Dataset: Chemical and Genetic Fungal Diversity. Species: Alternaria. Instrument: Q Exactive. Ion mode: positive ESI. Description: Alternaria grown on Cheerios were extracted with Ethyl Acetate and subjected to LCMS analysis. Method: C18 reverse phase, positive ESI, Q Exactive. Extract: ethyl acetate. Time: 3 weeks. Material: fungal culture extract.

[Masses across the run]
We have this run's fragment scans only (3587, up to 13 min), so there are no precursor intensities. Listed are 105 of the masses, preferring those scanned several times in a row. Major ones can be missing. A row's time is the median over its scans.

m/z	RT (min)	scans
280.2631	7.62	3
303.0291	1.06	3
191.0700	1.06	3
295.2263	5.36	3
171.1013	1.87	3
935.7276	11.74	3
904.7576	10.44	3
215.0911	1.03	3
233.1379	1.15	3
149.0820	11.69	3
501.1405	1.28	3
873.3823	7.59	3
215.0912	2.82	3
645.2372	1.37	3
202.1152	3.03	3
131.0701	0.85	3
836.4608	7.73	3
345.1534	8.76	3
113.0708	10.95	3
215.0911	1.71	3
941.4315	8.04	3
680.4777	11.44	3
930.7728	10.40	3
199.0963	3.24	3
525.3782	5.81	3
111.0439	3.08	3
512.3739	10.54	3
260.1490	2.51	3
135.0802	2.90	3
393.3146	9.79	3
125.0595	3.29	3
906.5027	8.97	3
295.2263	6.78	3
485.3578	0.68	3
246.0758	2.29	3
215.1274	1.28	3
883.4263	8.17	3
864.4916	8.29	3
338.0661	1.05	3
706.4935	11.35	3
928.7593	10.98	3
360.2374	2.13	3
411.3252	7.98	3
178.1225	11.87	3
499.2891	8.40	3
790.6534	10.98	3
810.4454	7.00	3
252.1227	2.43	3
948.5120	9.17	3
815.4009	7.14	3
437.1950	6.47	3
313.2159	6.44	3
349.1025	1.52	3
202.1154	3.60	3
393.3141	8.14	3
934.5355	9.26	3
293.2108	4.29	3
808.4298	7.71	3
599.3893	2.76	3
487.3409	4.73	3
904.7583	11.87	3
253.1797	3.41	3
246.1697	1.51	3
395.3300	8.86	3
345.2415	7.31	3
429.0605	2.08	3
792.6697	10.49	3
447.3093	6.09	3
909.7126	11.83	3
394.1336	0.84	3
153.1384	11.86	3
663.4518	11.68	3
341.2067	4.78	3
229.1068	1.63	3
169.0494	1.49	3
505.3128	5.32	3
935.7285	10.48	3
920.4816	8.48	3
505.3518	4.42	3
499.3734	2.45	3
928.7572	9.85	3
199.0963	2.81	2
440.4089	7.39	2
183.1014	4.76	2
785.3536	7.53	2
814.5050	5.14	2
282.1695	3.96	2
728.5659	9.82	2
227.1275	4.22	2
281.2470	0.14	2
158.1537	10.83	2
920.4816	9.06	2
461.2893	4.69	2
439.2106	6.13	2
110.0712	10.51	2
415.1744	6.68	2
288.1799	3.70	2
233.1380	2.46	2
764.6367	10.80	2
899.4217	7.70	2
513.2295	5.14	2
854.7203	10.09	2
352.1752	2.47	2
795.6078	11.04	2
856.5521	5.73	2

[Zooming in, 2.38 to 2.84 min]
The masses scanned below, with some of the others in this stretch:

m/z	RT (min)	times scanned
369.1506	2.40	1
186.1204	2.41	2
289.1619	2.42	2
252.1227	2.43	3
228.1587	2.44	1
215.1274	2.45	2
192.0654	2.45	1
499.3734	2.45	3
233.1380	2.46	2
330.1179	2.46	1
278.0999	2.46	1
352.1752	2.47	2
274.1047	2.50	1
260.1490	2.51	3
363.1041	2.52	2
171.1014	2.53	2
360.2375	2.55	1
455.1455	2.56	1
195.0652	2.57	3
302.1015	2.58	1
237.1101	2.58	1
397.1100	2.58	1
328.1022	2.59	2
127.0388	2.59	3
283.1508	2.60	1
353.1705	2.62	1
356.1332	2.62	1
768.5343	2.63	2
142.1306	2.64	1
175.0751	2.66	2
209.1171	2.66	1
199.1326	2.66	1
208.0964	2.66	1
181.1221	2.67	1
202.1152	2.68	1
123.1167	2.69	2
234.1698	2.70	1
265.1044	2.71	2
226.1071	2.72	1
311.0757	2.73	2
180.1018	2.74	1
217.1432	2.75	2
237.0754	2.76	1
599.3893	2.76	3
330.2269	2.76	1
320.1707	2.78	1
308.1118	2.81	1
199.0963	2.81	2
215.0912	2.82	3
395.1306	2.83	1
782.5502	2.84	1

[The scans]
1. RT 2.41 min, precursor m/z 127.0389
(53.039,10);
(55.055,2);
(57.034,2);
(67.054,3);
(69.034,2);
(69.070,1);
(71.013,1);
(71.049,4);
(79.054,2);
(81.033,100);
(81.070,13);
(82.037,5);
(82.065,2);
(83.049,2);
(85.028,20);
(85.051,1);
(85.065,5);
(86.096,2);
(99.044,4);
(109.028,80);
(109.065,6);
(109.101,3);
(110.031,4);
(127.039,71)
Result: Ion formula C6H7O3+; adduct and structure open. Estimated probability 1.00.
Fragment ions: 53.039 C4H5+ (loss of C2H2O3); 71.049 C4H7O+ (loss of C2O2); 81.033 C5H5O+ (loss of CH2O2); 85.028 C4H5O2+ (loss of C2H2O); 99.044 C5H7O2+ (loss of CO); 109.028 C6H5O2+ (loss of H2O); 127.039 C6H7O3+ precursor

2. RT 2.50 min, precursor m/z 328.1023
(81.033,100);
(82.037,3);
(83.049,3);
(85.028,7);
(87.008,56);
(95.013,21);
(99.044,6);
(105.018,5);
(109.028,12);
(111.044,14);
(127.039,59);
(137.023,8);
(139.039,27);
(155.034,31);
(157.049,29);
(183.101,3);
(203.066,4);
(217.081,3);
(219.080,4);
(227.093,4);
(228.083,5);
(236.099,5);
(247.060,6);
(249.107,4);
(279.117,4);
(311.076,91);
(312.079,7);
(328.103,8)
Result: Ion C14H18NO8+, likely [M+NH4]+ of C14H14O8; structure open. Estimated probability 0.97.
Fragment ions: 81.033 C5H5O+; 85.028 C4H5O2+; 87.008 C3H3O3+; 95.013 C5H3O2+; 99.044 C5H7O2+; 105.018 C3H5O4+; 109.028 C6H5O2+; 111.044 C6H7O2+; 127.039 C6H7O3+; 137.023 C7H5O3+; 139.039 C7H7O3+; 155.034 C7H7O4+; 157.049 C7H9O4+; 247.060 C13H11O5+; 311.076 C14H15O8+ (loss of NH3); 328.103 C14H18NO8+ precursor

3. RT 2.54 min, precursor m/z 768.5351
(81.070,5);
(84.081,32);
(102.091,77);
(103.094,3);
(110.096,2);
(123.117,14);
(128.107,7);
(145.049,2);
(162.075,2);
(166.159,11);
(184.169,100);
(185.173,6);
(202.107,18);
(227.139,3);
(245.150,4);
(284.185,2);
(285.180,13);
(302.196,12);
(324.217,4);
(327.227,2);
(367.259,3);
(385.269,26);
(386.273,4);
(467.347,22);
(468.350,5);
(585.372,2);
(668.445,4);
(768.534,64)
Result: Small ions: 166.159 C11H20N+, 128.107 C7H14NO+, 123.117 C9H15+, 102.091 C5H12NO+, 84.081 C5H10N+. Often a marker: 84.081 (lysine or pipecolate immonium); isomers are possible.

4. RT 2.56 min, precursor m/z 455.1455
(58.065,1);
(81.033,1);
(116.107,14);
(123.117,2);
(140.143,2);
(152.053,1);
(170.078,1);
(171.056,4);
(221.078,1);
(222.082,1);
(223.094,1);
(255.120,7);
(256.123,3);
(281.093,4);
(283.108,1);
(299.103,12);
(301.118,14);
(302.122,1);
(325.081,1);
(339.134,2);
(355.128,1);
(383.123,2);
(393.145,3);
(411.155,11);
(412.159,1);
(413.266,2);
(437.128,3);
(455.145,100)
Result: Ion C18H28N2NaO8S+, likely [M+Na]+ of C18H28N2O8S; structure open. Estimated probability 0.80.
Fragment ions: 58.065 C3H8N+; 81.033 C5H5O+; 116.107 C6H14NO+; 123.117 C9H15+; 140.143 C9H18N+; 152.053 C8H10NS+; 170.078 C6H13NNaO3+; 221.078 C10H14NaO4+; 223.094 C10H16NaO4+; 256.123 C12H20N2O2S+•; 283.108 C11H20N2NaO3S+; 325.081 C12H18N2NaO5S+; 339.134 C14H24N2NaO4S+; 355.128 C14H24N2NaO5S+; 393.145 C17H26N2NaO5S+ (loss of CH2O3); 411.155 C17H28N2NaO6S+ (loss of CO2); 455.145 C18H28N2NaO8S+ precursor

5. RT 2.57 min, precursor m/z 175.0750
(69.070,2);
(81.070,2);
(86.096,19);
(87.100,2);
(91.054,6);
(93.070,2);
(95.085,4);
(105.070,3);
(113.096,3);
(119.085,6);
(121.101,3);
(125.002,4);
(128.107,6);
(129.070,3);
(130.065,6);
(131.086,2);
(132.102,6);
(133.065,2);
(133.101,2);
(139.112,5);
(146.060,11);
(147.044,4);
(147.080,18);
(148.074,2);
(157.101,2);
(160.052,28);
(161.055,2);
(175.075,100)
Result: Losses from the precursor: CO to 147.080, C2H4 to 147.044, CH2O2 to 129.070. Small ions: 131.086 C10H11+, 130.065 C9H8N+, 129.070 C10H9+, 128.107 C7H14NO+, 119.085 C9H11+, 113.096 C7H13O+, 105.070 C8H9+, 95.085 C7H11+, 93.070 C7H9+, 91.054 C7H7+, 86.096 C5H12N+, 81.070 C6H9+, 69.070 C5H9+. Often a marker: 130.065 (indole methylene), 91.054 (benzyl or tropylium), 86.096 (leucine or isoleucine immonium); isomers are possible.

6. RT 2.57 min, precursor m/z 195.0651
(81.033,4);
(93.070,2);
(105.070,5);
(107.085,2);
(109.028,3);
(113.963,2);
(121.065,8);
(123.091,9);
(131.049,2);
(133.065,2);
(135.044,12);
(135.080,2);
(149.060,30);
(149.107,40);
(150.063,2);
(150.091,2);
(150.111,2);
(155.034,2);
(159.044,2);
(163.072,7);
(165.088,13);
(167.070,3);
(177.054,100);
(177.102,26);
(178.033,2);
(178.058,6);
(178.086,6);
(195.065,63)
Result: Ion C10H11O4+, likely [M+H]+ of C10H10O4; structure open. Estimated probability 0.85.
Fragment ions: 105.070 C8H9+ (loss of C2H2O4); 121.065 C8H9O+ (loss of C2H2O3); 135.044 C8H7O2+ (loss of C2H4O2); 149.060 C9H9O2+ (loss of CH2O2); 177.054 C10H9O3+ (loss of H2O); 195.065 C10H11O4+ precursor

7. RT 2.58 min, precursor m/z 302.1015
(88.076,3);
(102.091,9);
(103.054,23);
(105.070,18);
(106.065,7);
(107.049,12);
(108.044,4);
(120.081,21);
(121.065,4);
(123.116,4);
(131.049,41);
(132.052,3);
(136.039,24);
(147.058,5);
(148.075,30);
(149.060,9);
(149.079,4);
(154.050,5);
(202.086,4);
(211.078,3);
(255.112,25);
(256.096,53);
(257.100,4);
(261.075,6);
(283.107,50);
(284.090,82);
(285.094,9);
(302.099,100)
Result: Losses from the precursor: CH2O2 to 256.096. Small ions: 154.050 C7H8NO3+, 121.065 C8H9O+, 120.081 C8H10N+, 108.044 C6H6NO+, 107.049 C7H7O+, 106.065 C7H8N+, 105.070 C8H9+, 103.054 C8H7+, 102.091 C5H12NO+. Often a marker: 120.081 (phenylalanine immonium); isomers are possible.

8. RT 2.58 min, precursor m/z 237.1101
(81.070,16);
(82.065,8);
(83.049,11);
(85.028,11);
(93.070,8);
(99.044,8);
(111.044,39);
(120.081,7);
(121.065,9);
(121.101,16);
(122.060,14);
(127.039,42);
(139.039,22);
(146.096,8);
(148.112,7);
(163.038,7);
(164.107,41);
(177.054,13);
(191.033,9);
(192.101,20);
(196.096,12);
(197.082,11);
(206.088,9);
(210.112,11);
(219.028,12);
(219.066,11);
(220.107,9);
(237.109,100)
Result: Small ions: 164.107 C10H14NO+, 146.096 C10H12N+, 139.039 C7H7O3+, 127.039 C6H7O3+, 121.065 C8H9O+, 120.081 C8H10N+, 111.044 C6H7O2+, 99.044 C5H7O2+, 93.070 C7H9+, 85.028 C4H5O2+, 83.049 C5H7O+, 82.065 C5H8N+, 81.070 C6H9+. Often a marker: 120.081 (phenylalanine immonium); isomers are possible.

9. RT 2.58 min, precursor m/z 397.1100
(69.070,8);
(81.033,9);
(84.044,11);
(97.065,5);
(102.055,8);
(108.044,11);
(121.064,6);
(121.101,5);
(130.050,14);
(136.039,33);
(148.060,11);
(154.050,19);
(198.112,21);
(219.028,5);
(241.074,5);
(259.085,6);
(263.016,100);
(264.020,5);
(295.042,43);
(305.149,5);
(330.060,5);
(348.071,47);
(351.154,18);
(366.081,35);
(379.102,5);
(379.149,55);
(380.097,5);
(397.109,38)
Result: Small ions: 154.050 C7H8NO3+, 148.060 C5H10NO4+, 130.050 C5H8NO3+, 121.064 C8H9O+, 108.044 C6H6NO+, 102.055 C4H8NO2+, 97.065 C6H9O+, 84.044 C4H6NO+, 81.033 C5H5O+, 69.070 C5H9+.

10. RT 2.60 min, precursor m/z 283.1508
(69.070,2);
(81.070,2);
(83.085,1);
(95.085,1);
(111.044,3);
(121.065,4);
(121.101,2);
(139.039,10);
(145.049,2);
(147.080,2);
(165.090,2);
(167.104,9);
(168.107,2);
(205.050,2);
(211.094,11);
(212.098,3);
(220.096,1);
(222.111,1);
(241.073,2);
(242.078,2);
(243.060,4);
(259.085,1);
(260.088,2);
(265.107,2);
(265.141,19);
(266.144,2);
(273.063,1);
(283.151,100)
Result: Ion C13H24NaO5+, likely [M+Na]+ of C13H24O5; structure open. Estimated probability 0.95.
Fragment ions: 69.070 C5H9+; 81.070 C6H9+; 83.085 C6H11+; 95.085 C7H11+; 111.044 C6H7O2+; 121.065 C8H9O+; 139.039 C7H7O3+; 145.049 C6H9O4+; 147.080 C10H11O+; 165.090 C10H13O2+; 167.104 C8H16NaO2+; 211.094 C9H16NaO4+ (loss of C4H8O); 265.141 C13H22NaO4+ (loss of H2O); 283.151 C13H24NaO5+ precursor

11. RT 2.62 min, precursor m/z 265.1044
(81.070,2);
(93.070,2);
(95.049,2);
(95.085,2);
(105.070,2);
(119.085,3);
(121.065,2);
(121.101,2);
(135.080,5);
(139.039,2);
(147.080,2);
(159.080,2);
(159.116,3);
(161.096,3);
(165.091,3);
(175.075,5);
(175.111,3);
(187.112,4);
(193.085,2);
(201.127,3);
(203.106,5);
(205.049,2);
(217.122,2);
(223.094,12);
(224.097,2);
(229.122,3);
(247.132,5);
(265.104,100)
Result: Ion C12H18NaO5+, likely [M+Na]+ of C12H18O5; structure open. Another ion of the same compound would help confirm this. Estimated probability 0.86.
Fragment ions: 81.070 C6H9+; 93.070 C7H9+; 95.049 C6H7O+; 95.085 C7H11+; 105.070 C8H9+; 119.085 C9H11+; 121.065 C8H9O+; 135.080 C9H11O+; 139.039 C7H7O3+; 147.080 C10H11O+; 159.080 C11H11O+; 161.096 C11H13O+; 165.091 C10H13O2+; 175.075 C11H11O2+; 193.085 C11H13O3+; 223.094 C10H16NaO4+ (loss of C2H2O); 265.104 C12H18NaO5+ precursor

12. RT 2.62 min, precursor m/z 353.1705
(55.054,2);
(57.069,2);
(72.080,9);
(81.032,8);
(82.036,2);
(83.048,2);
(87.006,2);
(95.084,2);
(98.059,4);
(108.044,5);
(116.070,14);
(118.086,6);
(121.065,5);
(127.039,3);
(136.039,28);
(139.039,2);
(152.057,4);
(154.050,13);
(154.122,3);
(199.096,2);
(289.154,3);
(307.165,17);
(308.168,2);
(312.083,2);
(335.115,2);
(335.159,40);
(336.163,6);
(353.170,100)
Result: Best ion formula, uncertain: C17H25N2O6+. Another ion of the same compound would help confirm this. Estimated probability 0.57.
Fragment ions: 55.054 C4H7+; 57.069 C4H9+; 72.080 C4H10N+; 108.044 C6H6NO+; 116.070 C5H10NO2+; 118.086 C5H12NO2+; 121.065 C8H9O+; 127.039 C6H7O3+; 136.039 C7H6NO2+; 139.039 C7H7O3+; 154.050 C7H8NO3+; 154.122 C9H16NO+; 199.096 C10H15O4+; 289.154 C16H21N2O3+ (loss of CH2O2 + H2O); 307.165 C16H23N2O4+ (loss of CH2O2); 335.159 C17H23N2O5+ (loss of H2O); 353.170 C17H25N2O6+ precursor

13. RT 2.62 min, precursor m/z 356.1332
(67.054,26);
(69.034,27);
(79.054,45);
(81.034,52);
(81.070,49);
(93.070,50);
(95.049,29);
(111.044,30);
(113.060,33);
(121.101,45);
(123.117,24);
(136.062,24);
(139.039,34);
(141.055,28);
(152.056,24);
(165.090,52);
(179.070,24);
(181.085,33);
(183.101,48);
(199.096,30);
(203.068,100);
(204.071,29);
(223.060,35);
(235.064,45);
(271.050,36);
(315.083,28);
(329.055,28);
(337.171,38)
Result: Best ion formula, uncertain: C16H22NO8+. Estimated probability 0.58.
Fragment ions: 67.054 C5H7+; 69.034 C4H5O+; 79.054 C6H7+; 81.034 C5H5O+; 81.070 C6H9+; 93.070 C7H9+; 95.049 C6H7O+; 111.044 C6H7O2+; 113.060 C6H9O2+; 123.117 C9H15+; 139.039 C7H7O3+; 141.055 C7H9O3+; 165.090 C10H13O2+; 179.070 C10H11O3+; 181.085 C10H13O3+; 183.101 C10H15O3+; 199.096 C10H15O4+; 223.060 C11H11O5+
Structure candidates for C16H21NO8 [M+H]+, most likely first: 0.38 COC(=O)C=CC1C(C(=O)OC)C2(C(=O)OC)CCC1(C(=O)OC)N2; 0.62 other

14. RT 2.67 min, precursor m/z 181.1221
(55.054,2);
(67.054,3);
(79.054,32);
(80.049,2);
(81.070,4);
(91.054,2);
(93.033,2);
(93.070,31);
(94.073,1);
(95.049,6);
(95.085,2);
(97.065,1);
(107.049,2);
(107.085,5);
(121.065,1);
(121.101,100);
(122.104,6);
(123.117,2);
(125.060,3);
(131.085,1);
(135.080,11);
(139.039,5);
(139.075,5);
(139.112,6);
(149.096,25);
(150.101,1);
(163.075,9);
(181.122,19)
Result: Ion formula C11H17O2+; adduct and structure open. Estimated probability 1.00.
Fragment ions: 79.054 C6H7+; 93.070 C7H9+ (loss of C4H8O2); 95.049 C6H7O+ (loss of C5H10O); 107.085 C8H11+ (loss of C3H6O2); 135.080 C9H11O+ (loss of C2H6O); 139.075 C8H11O2+ (loss of C3H6); 139.112 C9H15O+ (loss of C2H2O); 149.096 C10H13O+ (loss of CH4O); 181.122 C11H17O2+ precursor

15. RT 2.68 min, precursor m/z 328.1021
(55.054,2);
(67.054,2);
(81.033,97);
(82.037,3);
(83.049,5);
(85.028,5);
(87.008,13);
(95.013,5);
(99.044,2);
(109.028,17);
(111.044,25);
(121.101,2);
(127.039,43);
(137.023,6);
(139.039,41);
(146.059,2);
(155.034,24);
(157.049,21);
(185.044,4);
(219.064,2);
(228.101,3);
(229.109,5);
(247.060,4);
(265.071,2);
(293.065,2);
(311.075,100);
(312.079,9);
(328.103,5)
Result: Ion C14H18NO8+, likely [M+NH4]+ of C14H14O8; structure open. Estimated probability 0.98.
Fragment ions: 81.033 C5H5O+; 83.049 C5H7O+; 85.028 C4H5O2+; 87.008 C3H3O3+; 95.013 C5H3O2+; 109.028 C6H5O2+; 111.044 C6H7O2+; 127.039 C6H7O3+; 137.023 C7H5O3+; 139.039 C7H7O3+; 155.034 C7H7O4+; 157.049 C7H9O4+; 185.044 C8H9O5+; 311.075 C14H15O8+ (loss of NH3); 328.103 C14H18NO8+ precursor

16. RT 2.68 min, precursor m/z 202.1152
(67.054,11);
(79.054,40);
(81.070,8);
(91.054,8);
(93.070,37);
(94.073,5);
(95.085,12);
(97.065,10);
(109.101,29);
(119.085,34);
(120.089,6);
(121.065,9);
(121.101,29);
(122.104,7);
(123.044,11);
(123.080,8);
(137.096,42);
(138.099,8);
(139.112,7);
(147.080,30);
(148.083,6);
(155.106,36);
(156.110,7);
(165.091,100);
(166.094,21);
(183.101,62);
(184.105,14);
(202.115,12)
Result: Ion C10H17O4+, likely [M+H]+ of C10H16O4; structure open. The selected precursor is its M+1 isotope peak. Estimated probability 0.86.

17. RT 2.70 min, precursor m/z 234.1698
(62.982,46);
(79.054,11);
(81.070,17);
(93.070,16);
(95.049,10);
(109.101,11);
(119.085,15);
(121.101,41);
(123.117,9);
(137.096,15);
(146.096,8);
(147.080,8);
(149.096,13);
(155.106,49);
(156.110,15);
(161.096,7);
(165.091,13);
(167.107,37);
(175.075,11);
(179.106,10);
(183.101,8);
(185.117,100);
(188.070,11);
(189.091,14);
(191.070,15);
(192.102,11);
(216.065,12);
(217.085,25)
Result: Ion C11H24NO4+, likely [M+NH4]+ of C11H20O4; structure open. Estimated probability 0.97.
Fragment ions: 79.054 C6H7+; 81.070 C6H9+; 93.070 C7H9+; 95.049 C6H7O+; 109.101 C8H13+; 119.085 C9H11+; 123.117 C9H15+; 137.096 C9H13O+; 149.096 C10H13O+; 155.106 C9H15O2+; 167.107 C10H15O2+; 185.117 C10H17O3+

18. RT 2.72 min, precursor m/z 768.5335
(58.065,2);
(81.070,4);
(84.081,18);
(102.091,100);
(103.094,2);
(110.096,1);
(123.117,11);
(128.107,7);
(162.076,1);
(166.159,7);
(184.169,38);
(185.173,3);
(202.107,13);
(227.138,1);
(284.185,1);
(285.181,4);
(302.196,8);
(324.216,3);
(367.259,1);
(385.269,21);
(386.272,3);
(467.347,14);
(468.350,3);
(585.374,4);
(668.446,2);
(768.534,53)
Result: Small ions: 166.159 C11H20N+, 128.107 C7H14NO+, 123.117 C9H15+, 102.091 C5H12NO+, 84.081 C5H10N+. Often a marker: 84.081 (lysine or pipecolate immonium); isomers are possible.

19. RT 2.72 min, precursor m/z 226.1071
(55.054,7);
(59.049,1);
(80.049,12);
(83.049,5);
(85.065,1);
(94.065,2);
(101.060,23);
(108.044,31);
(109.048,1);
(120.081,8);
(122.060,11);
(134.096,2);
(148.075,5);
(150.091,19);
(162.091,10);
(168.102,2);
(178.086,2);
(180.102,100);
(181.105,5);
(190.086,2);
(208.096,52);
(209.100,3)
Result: Ion C11H16NO4+, likely [M+H]+ of C11H15NO4; structure open. Estimated probability 0.99.
Fragment ions: 55.054 C4H7+; 80.049 C5H6N+; 83.049 C5H7O+; 101.060 C5H9O2+; 108.044 C6H6NO+; 120.081 C8H10N+; 122.060 C7H8NO+; 148.075 C9H10NO+ (loss of C2H6O3); 150.091 C9H12NO+ (loss of C2H4O3); 162.091 C10H12NO+ (loss of CH2O2 + H2O); 180.102 C10H14NO2+ (loss of CH2O2); 208.096 C11H14NO3+ (loss of H2O)
Structure candidates for C11H15NO4 [M+H]+, most likely first: 0.11 5-[2-formyl-5-(hydroxymethyl)pyrrol-1-yl]pentanoic acid, O=Cc1ccc(CO)n1CCCCC(=O)O (in silico); 0.89 other

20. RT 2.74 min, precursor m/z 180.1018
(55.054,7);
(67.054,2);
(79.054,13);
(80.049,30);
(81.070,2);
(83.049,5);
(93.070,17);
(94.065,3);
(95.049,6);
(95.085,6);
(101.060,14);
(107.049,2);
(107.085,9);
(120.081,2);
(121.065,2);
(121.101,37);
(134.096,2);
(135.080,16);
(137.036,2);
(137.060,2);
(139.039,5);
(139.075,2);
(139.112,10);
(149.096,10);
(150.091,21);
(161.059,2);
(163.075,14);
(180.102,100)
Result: Ion formula C10H14NO2+; adduct and structure open. Estimated probability 0.94.
Fragment ions: 55.054 C4H7+; 67.054 C5H7+; 79.054 C6H7+; 80.049 C5H6N+; 81.070 C6H9+ (loss of C4H5NO2); 83.049 C5H7O+ (loss of C5H7NO); 93.070 C7H9+ (loss of C3H5NO2); 94.065 C6H8N+ (loss of C4H6O2); 95.049 C6H7O+ (loss of C4H7NO); 95.085 C7H11+ (loss of C3H3NO2); 101.060 C5H9O2+ (loss of C5H5N); 107.049 C7H7O+ (loss of C3H7NO); 107.085 C8H11+ (loss of C2H3NO2); 120.081 C8H10N+ (loss of C2H4O2); 121.065 C8H9O+ (loss of C2H5NO); 134.096 C9H12N+ (loss of CH2O2); 135.080 C9H11O+ (loss of CH3NO); 137.060 C8H9O2+ (loss of C2H5N); 139.075 C8H11O2+ (loss of C2H3N); 150.091 C9H12NO+ (loss of CH2O); 163.075 C10H11O2+ (loss of NH3); 180.102 C10H14NO2+ precursor

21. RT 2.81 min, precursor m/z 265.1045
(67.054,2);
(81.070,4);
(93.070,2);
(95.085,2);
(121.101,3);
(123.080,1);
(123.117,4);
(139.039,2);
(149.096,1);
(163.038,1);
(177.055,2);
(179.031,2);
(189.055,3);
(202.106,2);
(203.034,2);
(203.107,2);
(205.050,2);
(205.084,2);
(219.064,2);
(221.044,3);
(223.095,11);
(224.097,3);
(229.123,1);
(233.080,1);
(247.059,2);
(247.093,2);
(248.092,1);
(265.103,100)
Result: Best ion formula, uncertain: C12H18NaO5+. Estimated probability 0.81.
Fragment ions: 67.054 C5H7+; 81.070 C6H9+; 93.070 C7H9+; 95.085 C7H11+; 123.080 C8H11O+; 123.117 C9H15+; 139.039 C7H7O3+; 149.096 C10H13O+; 163.038 C9H7O3+; 177.055 C10H9O3+; 179.031 C7H8NaO4+ (loss of C5H10O); 223.095 C10H16NaO4+ (loss of C2H2O); 247.093 C12H16NaO4+ (loss of H2O); 265.103 C12H18NaO5+ precursor
Structure candidates for C12H18O5 [M+Na]+, most likely first: 0.14 (5-acetyloxy-9-oxabicyclo[6.1.0]nonan-4-yl) acetate, CC(=O)OC1CCC2OC2CCC1OC(C)=O; 0.03 Dendrodolide C, CC1CC(O)CC(=O)CC=CC(O)CC(=O)O1; 0.03 CC(=O)OC1CCC(OC(C)=O)C2CCC1O2; 0.80 other

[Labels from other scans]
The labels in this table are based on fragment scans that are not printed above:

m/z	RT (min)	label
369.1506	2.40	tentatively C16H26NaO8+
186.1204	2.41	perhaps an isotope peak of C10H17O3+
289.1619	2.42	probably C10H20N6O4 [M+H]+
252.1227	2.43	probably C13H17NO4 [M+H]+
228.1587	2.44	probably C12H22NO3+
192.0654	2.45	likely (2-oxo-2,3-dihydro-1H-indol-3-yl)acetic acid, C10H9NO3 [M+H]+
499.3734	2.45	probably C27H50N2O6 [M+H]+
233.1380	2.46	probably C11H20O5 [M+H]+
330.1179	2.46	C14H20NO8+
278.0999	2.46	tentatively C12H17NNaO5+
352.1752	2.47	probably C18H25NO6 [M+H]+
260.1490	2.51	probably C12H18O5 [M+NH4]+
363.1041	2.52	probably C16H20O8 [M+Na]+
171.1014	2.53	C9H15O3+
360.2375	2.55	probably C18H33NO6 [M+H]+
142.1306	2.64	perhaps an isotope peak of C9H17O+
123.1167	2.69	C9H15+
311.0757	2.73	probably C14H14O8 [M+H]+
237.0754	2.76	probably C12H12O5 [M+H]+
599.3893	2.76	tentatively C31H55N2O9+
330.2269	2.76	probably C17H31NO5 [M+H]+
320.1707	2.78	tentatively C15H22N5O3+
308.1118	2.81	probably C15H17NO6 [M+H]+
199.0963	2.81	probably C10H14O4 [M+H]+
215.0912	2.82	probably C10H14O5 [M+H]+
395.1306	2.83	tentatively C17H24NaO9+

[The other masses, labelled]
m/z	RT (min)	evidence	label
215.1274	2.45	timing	probably [M+H-H2O]+ of the molecule that gives 233.1380 (C11H20O5)
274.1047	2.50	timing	probably [M+Na]+ of the molecule that gives 252.1227 (C13H17NO4)
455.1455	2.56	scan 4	probably C18H28N2O8S [M+Na]+
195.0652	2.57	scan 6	probably C10H10O4 [M+H]+
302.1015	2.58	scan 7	unknown
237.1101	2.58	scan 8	unknown
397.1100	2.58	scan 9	unknown
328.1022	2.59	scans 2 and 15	probably C14H14O8 [M+NH4]+
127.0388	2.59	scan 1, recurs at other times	C6H7O3+ (perhaps background, or a peak's tail)
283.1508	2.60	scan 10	probably C13H24O5 [M+Na]+
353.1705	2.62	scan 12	tentatively C17H25N2O6+
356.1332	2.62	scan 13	tentatively C16H22NO8+
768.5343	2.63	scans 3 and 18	unknown
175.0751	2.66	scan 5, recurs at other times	unknown (perhaps background, or a peak's tail)
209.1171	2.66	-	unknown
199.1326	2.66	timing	probably [M+H-H2O]+ of the molecule that gives 234.1698 (C11H20O4)
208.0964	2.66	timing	probably [M+H-H2O]+ of the molecule that gives 226.1071 (C11H15NO4)
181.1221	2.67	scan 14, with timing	probably [M+H-2H2O]+ of the molecule that gives 234.1698 (C11H20O4)
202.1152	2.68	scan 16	perhaps an isotope peak of C10H17O4+
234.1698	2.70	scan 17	probably C11H20O4 [M+NH4]+
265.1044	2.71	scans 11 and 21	probably C12H18O5 [M+Na]+
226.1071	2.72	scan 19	probably C11H15NO4 [M+H]+
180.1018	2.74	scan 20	C10H14NO2+
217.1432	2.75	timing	probably [M+H]+ of the molecule that gives 234.1698 (C11H20O4)
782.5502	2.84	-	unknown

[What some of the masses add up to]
- At 2.43 min, 2 masses probably come from one molecule, C13H17NO4: 252.1227 [M+H]+ and 274.1047 [M+Na]+.
- At 2.46 min, 2 masses probably come from one molecule, C11H20O5: 233.1380 [M+H]+ and 215.1274 [M+H-H2O]+.
- At 2.70 min, 4 masses probably come from one molecule, C11H20O4: 234.1698 [M+NH4]+, 217.1432 [M+H]+, 199.1326 [M+H-H2O]+ and 181.1221 [M+H-2H2O]+.
- At 2.72 min, 2 masses probably come from one molecule, C11H15NO4: 226.1071 [M+H]+ and 208.0964 [M+H-H2O]+.